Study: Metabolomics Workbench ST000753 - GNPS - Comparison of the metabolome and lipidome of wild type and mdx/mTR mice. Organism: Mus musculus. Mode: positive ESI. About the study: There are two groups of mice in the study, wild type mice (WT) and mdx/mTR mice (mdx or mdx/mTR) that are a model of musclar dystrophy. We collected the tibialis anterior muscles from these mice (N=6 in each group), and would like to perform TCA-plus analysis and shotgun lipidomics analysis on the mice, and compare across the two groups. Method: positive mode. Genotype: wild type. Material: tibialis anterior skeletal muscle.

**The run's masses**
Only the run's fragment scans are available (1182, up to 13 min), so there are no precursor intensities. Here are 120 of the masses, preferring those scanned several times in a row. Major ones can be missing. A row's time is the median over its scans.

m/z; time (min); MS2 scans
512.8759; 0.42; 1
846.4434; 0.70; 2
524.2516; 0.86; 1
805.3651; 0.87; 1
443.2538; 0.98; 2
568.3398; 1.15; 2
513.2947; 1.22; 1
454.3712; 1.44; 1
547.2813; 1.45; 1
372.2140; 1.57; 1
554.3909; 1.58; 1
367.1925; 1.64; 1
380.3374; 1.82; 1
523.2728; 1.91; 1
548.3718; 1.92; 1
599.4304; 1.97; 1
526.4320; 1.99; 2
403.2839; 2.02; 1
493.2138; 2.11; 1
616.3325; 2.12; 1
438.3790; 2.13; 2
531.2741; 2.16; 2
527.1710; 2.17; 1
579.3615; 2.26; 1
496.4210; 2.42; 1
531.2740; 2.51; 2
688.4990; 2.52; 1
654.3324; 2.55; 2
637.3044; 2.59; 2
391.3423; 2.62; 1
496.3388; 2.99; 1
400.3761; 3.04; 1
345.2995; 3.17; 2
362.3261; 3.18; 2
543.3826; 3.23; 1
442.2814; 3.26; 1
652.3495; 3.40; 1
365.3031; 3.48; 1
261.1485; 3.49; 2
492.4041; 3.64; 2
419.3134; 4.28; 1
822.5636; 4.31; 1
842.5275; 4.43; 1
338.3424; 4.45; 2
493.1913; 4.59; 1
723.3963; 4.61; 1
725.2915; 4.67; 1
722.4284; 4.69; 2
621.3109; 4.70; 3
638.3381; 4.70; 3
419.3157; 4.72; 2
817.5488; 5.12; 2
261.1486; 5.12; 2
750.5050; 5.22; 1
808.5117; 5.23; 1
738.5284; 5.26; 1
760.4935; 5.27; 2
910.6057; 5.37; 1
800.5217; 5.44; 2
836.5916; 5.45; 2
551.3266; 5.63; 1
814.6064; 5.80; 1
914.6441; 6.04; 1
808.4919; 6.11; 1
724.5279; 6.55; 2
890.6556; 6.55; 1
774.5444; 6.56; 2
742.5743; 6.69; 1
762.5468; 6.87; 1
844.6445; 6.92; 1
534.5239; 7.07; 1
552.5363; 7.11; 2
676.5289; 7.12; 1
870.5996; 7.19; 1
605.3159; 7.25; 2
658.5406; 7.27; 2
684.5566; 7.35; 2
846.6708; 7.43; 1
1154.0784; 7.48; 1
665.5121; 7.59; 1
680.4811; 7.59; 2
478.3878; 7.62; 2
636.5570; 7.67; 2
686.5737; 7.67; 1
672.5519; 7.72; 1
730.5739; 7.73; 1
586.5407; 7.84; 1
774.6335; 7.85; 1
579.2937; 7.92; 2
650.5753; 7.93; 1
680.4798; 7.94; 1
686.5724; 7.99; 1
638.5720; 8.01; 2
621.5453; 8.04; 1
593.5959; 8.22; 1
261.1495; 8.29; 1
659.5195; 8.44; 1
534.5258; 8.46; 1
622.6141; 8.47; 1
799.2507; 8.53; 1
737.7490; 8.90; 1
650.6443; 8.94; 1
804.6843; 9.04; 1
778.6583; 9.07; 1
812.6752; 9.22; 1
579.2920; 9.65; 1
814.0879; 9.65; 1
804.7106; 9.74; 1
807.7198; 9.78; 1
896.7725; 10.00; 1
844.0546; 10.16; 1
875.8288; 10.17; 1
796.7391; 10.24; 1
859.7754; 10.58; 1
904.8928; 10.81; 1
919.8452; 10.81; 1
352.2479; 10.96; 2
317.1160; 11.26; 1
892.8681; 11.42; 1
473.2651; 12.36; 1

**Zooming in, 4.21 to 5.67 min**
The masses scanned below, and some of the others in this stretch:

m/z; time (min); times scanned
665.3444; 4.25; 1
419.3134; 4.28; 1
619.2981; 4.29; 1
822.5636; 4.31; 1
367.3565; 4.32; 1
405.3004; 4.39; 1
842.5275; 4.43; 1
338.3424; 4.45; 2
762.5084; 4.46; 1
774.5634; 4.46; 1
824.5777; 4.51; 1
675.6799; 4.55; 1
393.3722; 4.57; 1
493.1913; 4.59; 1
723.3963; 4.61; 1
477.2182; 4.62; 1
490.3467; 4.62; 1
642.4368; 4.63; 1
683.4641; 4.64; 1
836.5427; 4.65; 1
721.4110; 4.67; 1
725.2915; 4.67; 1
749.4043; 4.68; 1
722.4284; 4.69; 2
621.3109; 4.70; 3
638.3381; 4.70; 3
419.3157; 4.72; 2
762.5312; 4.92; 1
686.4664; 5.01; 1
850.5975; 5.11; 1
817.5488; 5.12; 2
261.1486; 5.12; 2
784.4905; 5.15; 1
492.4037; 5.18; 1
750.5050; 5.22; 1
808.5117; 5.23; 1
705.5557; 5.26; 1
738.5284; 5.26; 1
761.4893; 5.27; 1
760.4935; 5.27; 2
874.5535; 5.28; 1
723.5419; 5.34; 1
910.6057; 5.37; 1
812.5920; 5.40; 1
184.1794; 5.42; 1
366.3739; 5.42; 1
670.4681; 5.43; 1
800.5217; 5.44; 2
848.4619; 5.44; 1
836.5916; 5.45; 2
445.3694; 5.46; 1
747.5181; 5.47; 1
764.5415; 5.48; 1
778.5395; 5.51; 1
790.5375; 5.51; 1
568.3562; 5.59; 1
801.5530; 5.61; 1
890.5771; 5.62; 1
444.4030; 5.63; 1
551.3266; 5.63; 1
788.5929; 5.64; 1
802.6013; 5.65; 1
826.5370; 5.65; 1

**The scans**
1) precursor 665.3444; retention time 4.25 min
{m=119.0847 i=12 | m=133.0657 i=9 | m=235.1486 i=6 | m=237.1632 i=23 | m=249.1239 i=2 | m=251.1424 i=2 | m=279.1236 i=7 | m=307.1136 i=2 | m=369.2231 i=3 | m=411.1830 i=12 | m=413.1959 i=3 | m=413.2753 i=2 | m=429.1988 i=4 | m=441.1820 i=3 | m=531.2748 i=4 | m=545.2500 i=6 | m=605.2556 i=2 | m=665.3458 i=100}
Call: Low-mass fragments fit 119.0847 C9H11+.

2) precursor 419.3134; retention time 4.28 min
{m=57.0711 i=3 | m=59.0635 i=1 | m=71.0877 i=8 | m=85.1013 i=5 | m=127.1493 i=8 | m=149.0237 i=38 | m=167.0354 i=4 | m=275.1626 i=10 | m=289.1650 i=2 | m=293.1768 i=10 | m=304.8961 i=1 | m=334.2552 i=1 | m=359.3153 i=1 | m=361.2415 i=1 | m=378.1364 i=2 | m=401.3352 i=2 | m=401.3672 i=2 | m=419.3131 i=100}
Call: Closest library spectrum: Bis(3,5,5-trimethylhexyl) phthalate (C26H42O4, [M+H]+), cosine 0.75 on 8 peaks; too weak to name it. Low-mass fragments fit 85.1013 C6H13+.

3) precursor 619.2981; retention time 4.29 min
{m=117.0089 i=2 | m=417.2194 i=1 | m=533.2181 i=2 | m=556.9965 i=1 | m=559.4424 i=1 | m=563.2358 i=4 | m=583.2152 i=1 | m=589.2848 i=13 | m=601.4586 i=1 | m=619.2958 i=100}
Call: Neutral losses: CH2O to 589.2848, C4H8 to 563.2358.

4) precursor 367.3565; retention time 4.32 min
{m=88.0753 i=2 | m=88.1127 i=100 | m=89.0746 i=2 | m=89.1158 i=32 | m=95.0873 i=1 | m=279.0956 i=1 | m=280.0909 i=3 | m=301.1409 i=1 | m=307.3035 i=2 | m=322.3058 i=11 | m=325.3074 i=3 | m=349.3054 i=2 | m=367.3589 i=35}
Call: Tentative composition C24H47O2+.

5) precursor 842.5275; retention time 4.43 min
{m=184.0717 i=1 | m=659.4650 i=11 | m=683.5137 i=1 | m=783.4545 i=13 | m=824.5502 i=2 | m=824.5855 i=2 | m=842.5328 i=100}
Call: Likely formula C46H78NO9P ([M+Na]+, ion C46H78NNaO9P+).
Peaks: m/z 783.4545 C43H69NaO9P+ loss of C3H9N; m/z 842.5328 C46H78NNaO9P+ precursor

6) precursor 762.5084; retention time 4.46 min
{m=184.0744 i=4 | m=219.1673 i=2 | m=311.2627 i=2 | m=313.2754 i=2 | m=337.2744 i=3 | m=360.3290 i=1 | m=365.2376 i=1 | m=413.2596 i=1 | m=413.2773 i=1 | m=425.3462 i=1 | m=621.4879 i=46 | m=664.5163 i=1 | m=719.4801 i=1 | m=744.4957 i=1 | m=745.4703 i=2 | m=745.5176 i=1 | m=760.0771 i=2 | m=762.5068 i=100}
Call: Formula only (level 4): ion C43H73NO8P+; adduct uncertain.
Peaks: m/z 184.0744 C5H15NO4P+; m/z 337.2744 C21H37O3+; m/z 621.4879 C41H65O4+; m/z 762.5068 C43H73NO8P+ precursor

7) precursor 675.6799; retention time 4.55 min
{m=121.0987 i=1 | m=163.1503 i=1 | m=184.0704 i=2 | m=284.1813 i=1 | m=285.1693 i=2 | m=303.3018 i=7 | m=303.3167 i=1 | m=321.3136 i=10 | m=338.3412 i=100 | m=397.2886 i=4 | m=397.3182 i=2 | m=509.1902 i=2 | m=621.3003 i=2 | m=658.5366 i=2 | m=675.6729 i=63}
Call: Composition C44H87N2O2+; not identified further. Likely class: Fatty Acyls.
Peaks: m/z 303.3018 C17H39N2O2+; m/z 321.3136 C22H41O+; m/z 338.3412 C22H44NO+; m/z 675.6729 C44H87N2O2+ precursor

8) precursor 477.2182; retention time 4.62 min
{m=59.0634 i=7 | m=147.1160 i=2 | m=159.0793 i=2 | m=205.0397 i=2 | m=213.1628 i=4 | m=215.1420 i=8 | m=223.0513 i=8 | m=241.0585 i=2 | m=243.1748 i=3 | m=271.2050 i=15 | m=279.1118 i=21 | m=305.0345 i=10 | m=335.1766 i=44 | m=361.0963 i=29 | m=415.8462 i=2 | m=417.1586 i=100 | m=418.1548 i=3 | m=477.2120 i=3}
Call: Ranked ion formulas (unconfirmed): C31H29N2O3+, score 0.40.

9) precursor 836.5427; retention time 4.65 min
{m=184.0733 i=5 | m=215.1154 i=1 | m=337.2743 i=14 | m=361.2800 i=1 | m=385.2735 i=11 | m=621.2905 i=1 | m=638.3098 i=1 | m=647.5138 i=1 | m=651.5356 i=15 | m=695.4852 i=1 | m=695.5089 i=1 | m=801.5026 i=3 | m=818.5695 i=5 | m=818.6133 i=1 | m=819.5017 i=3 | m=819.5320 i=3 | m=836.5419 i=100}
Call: phosphatidylserine; PS 40:6; C46H78NO10P; [M+H]+.
Peaks: m/z 337.2743 C21H37O3+; m/z 638.3098 C32H49NO10P+; m/z 647.5138 C40H72O4P+; m/z 801.5026 C46H74O9P+ loss of H2O + NH3; m/z 836.5419 C46H79NO10P+ precursor

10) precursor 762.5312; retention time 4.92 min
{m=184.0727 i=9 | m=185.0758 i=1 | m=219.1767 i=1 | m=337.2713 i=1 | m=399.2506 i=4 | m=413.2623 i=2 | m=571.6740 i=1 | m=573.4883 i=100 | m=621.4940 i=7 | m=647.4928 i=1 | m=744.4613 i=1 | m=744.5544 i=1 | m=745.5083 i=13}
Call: Fragments are those of a phosphatidylglycerol (or its isomer BMP). Mass fits PG 34:3, C40H73O10P, as [M+NH4]+.
Peaks: m/z 573.4883 C37H65O4+

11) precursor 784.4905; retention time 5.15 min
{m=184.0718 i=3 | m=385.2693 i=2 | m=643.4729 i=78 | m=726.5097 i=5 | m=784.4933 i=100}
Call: Composition C45H71NO8P+; not identified further. Likely class: Glycerophospholipids.
Peaks: m/z 643.4729 C43H63O4+; m/z 784.4933 C45H71NO8P+ precursor

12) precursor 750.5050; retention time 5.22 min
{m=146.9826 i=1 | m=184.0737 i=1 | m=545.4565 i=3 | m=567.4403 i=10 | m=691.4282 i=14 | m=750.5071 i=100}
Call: Likely formula C40H74NO8P ([M+Na]+, ion C40H74NNaO8P+). Likely class: Glycerophospholipids.
Peaks: m/z 146.9826 C2H5NaO4P+; m/z 691.4282 C37H65NaO8P+ loss of C3H9N; m/z 750.5071 C40H74NNaO8P+ precursor

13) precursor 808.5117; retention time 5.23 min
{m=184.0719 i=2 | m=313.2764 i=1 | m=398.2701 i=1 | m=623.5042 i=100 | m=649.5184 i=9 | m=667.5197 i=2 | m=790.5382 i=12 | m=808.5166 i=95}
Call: Fragments are those of a phosphatidylserine. Mass fits PS 38:6, C44H74NO10P, as [M+H]+.
Peaks: m/z 649.5184 C43H69O4+; m/z 808.5166 C44H75NO10P+ precursor

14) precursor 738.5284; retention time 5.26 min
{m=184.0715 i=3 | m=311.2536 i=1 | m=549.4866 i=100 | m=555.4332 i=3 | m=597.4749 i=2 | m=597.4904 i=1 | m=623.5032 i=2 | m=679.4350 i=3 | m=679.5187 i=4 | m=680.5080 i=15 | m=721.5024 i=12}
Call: Fragments are those of a phosphatidylglycerol (or its isomer BMP). Mass fits PG 32:1, C38H73O10P, as [M+NH4]+.
Peaks: m/z 549.4866 C35H65O4+; m/z 721.5024 C38H74O10P+ loss of NH3

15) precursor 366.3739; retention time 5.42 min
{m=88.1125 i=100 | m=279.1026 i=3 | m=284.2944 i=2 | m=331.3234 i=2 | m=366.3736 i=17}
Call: Composition C24H48NO+; not identified further.
Ranked candidates for C24H47NO [M+H]+: N-pentylnonadec-9-enamide, CCCCCCCCCC=CCCCCCCCC(=O)NCCCCC (0.23); other (0.77)
Peaks: m/z 88.1125 C5H14N+; m/z 366.3736 C24H48NO+ precursor

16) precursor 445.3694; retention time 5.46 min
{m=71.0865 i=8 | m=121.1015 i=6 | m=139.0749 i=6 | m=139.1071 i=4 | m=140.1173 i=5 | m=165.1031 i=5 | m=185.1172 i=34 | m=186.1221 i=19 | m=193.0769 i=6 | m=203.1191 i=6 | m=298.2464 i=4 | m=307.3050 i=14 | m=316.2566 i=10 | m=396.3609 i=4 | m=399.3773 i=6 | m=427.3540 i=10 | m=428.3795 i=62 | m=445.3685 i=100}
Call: Low-mass fragments fit 140.1173 C7H14N3+, 121.1015 C9H13+.

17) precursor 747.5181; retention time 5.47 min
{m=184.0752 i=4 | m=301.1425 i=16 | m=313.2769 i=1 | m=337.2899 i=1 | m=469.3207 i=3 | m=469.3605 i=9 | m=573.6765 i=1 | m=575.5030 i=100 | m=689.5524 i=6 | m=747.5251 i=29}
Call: Likely formula C40H75O10P ([M+H]+, ion C40H76O10P+). Likely class: Glycerophospholipids.
Peaks: m/z 575.5030 C37H67O4+; m/z 747.5251 C40H76O10P+ precursor

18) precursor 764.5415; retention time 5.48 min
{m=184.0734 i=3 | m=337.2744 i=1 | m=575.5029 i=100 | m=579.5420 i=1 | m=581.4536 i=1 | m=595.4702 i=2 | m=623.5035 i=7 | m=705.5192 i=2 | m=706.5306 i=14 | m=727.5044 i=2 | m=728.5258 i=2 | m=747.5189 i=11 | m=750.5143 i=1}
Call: Level 3: PG 34:2 | C40H75O10P | [M+NH4]+.
Peaks: m/z 575.5029 C37H67O4+; m/z 747.5189 C40H76O10P+ loss of NH3

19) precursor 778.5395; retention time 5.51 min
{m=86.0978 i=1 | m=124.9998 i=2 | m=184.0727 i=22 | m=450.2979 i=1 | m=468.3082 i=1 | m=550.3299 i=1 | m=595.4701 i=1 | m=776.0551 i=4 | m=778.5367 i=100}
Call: Level 3: PC 36:6 | C44H76NO8P | [M+H]+.
Peaks: m/z 124.9998 C2H6O4P+; m/z 184.0727 C5H15NO4P+; m/z 778.5367 C44H77NO8P+ precursor

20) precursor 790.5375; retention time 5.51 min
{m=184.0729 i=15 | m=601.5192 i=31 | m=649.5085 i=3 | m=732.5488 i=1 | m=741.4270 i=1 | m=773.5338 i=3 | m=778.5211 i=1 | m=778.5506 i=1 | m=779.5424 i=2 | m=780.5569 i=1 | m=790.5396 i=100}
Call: Tentative composition C45H77NO8P+. Likely class: Glycerophospholipids.
Peaks: m/z 184.0729 C5H15NO4P+; m/z 601.5192 C39H69O4+; m/z 773.5338 C45H76NO7P+•; m/z 790.5396 C45H77NO8P+ precursor

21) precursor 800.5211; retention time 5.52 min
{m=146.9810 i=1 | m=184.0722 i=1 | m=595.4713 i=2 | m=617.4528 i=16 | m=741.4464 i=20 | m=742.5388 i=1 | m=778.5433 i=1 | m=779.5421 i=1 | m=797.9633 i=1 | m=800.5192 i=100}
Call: Comes out with scan 19, and together they fit one molecule, C44H76NO8P, as [M+H]+ there and [M+Na]+ here. Tentatively the lipid PC 36:6 (C44H76NO8P, [M+Na]+).
Peaks: m/z 741.4464 C41H67NaO8P+ loss of C3H9N; m/z 800.5192 C44H76NNaO8P+ precursor

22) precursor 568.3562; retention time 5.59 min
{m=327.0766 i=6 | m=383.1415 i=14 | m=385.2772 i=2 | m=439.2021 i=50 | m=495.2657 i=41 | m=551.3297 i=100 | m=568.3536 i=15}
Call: Likely formula C34H47O4P ([M+NH4]+, ion C34H51NO4P+).
Ranked candidates for C34H47O4P [M+NH4]+: bis(2,4-ditert-butylphenyl) phenyl phosphate, CC(C)(C)c1ccc(OP(=O)(Oc2ccccc2)Oc2ccc(C(C)(C)C)cc2C(C)(C)C)c(C(C)(C)C)c1 (0.22); CC(C)(C)c1ccc(OP(=O)(Oc2ccc(C(C)(C)C)cc2)Oc2ccc(C(C)(C)C)cc2C(C)(C)C)cc1 (in silico) (0.12); other (0.66)
Peaks: m/z 327.0766 C18H16O4P+; m/z 383.1415 C22H24O4P+; m/z 439.2021 C26H32O4P+; m/z 495.2657 C30H40O4P+ loss of C4H11N; m/z 551.3297 C34H48O4P+ loss of NH3; m/z 568.3536 C34H51NO4P+ precursor

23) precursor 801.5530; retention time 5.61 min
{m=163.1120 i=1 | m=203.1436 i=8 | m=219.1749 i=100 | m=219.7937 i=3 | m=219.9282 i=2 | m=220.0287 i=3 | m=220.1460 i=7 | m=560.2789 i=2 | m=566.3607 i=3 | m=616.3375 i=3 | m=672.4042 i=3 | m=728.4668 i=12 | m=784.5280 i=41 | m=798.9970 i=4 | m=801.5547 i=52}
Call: Tentatively Irganox 3114, CC(C)(C)c1cc(Cn2c(=O)n(Cc3cc(C(C)(C)C)c(O)c(C(C)(C)C)c3)c(=O)n(Cc3cc(C(C)(C)C)c(O)c(C(C)(C)C)c3)c2=O)cc(C(C)(C)C)c1O (C48H69N3O6, [M+NH4]+). Likely class: Benzene and substituted derivatives.
Ranked candidates for C48H69N3O6 [M+NH4]+: Irganox 3114, CC(C)(C)c1cc(Cn2c(=O)n(Cc3cc(C(C)(C)C)c(O)c(C(C)(C)C)c3)c(=O)n(Cc3cc(C(C)(C)C)c(O)c(C(C)(C)C)c3)c2=O)cc(C(C)(C)C)c1O (0.66); other (0.34)
Peaks: m/z 203.1436 C14H19O+; m/z 219.1749 C15H23O+; m/z 728.4668 C44H62N3O6+ loss of C4H11N; m/z 784.5280 C48H70N3O6+ loss of NH3; m/z 801.5547 C48H73N4O6+ precursor

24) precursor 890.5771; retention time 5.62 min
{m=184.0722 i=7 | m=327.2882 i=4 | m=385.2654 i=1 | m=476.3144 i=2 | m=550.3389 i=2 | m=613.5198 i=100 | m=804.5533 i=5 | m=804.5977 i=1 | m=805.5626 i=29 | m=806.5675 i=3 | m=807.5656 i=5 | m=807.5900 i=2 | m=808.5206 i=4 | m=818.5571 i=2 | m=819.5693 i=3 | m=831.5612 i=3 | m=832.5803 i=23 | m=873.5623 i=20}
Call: Composition C46H85NO13P+; not identified further. Likely class: Glycerophospholipids.
Peaks: m/z 327.2882 C20H39O3+; m/z 613.5198 C40H69O4+

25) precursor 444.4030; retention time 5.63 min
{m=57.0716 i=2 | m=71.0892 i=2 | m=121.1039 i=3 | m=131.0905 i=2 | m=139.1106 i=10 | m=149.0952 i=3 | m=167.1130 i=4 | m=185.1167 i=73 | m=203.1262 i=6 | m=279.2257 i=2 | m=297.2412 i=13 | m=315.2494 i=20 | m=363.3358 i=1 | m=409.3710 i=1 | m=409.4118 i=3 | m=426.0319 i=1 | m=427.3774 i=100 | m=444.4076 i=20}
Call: Tentative composition C26H54NO4+. This ion alone may not settle the call.
Peaks: m/z 185.1167 C10H17O3+; m/z 427.3774 C26H51O4+ loss of NH3; m/z 444.4076 C26H54NO4+ precursor

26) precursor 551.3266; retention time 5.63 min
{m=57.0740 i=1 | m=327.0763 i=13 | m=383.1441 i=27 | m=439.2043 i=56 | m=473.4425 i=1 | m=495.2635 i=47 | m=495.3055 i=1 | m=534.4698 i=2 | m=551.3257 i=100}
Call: Tentatively bis(2,4-ditert-butylphenyl) phenyl phosphate, CC(C)(C)c1ccc(OP(=O)(Oc2ccccc2)Oc2ccc(C(C)(C)C)cc2C(C)(C)C)c(C(C)(C)C)c1 (C34H47O4P, [M+H]+). Likely class: Organic phosphoric acids and derivatives.
Ranked candidates for C34H47O4P [M+H]+: bis(2,4-ditert-butylphenyl) phenyl phosphate, CC(C)(C)c1ccc(OP(=O)(Oc2ccccc2)Oc2ccc(C(C)(C)C)cc2C(C)(C)C)c(C(C)(C)C)c1 (0.55); other (0.45)
Peaks: m/z 327.0763 C18H16O4P+; m/z 439.2043 C26H32O4P+; m/z 495.2635 C30H40O4P+ loss of C4H8; m/z 551.3257 C34H48O4P+ precursor

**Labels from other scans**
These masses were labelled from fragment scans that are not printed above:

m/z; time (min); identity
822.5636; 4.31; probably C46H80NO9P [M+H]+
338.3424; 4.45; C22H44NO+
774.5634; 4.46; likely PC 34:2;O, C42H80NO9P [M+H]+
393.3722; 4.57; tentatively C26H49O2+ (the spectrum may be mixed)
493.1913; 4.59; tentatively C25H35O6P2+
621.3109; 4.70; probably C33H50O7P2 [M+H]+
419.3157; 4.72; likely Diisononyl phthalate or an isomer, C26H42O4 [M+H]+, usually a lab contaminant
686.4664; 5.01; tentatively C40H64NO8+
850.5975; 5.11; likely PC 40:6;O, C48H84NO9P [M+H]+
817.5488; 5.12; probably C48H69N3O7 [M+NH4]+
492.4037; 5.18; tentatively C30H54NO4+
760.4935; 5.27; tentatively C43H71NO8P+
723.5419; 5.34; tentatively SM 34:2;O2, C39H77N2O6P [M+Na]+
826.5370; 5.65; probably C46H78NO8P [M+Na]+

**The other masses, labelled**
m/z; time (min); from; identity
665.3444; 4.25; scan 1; unknown
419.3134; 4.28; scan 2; unknown
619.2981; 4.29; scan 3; unknown
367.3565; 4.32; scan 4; tentatively C24H47O2+
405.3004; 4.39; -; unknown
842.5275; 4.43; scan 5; probably C46H78NO9P [M+Na]+
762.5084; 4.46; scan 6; C43H73NO8P+
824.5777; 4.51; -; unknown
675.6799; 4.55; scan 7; C44H87N2O2+
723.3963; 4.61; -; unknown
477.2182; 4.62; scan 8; unknown
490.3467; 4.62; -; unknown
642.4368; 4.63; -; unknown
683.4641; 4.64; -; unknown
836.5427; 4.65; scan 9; PS 40:6, C46H78NO10P [M+H]+
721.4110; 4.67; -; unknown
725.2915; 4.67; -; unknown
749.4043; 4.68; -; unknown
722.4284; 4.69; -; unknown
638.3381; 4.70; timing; probably [M+NH4]+ of the molecule that gives 621.3109 (C33H50O7P2)
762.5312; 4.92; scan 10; PG 34:3 or its isomer BMP, C40H73O10P [M+NH4]+
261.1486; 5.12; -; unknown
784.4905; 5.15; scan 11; C45H71NO8P+
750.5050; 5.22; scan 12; probably C40H74NO8P [M+Na]+
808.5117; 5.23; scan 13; PS 38:6, C44H74NO10P [M+H]+
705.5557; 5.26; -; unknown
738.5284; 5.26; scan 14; PG 32:1 or its isomer BMP, C38H73O10P [M+NH4]+
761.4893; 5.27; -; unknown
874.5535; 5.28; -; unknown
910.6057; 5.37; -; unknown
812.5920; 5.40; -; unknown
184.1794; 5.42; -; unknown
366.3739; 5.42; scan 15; C24H48NO+
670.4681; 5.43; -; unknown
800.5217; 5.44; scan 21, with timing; probably [M+Na]+ of the molecule that gives 778.5395 (PC 36:6)
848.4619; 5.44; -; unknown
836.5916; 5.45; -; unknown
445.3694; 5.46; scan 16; unknown
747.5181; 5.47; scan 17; probably C40H75O10P [M+H]+
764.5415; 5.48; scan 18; PG 34:2 or its isomer BMP, C40H75O10P [M+NH4]+
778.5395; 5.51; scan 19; PC 36:6, C44H76NO8P [M+H]+
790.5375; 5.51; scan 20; tentatively C45H77NO8P+
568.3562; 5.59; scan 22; probably C34H47O4P [M+NH4]+
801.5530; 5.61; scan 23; tentatively Irganox 3114, C48H69N3O6 [M+NH4]+, usually a lab contaminant
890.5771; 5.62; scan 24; C46H85NO13P+
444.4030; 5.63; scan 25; tentatively C26H54NO4+
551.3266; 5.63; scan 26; tentatively bis(2,4-ditert-butylphenyl) phenyl phosphate, C34H47O4P [M+H]+, usually a lab contaminant
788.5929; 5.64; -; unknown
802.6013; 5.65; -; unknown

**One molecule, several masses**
- At 4.70 min, 2 masses probably come from one molecule, C33H50O7P2: 621.3109 [M+H]+ and 638.3381 [M+NH4]+.
- At 5.51 min, 2 masses probably come from one molecule, PC 36:6 (C44H76NO8P): 778.5395 [M+H]+ and 800.5217 [M+Na]+.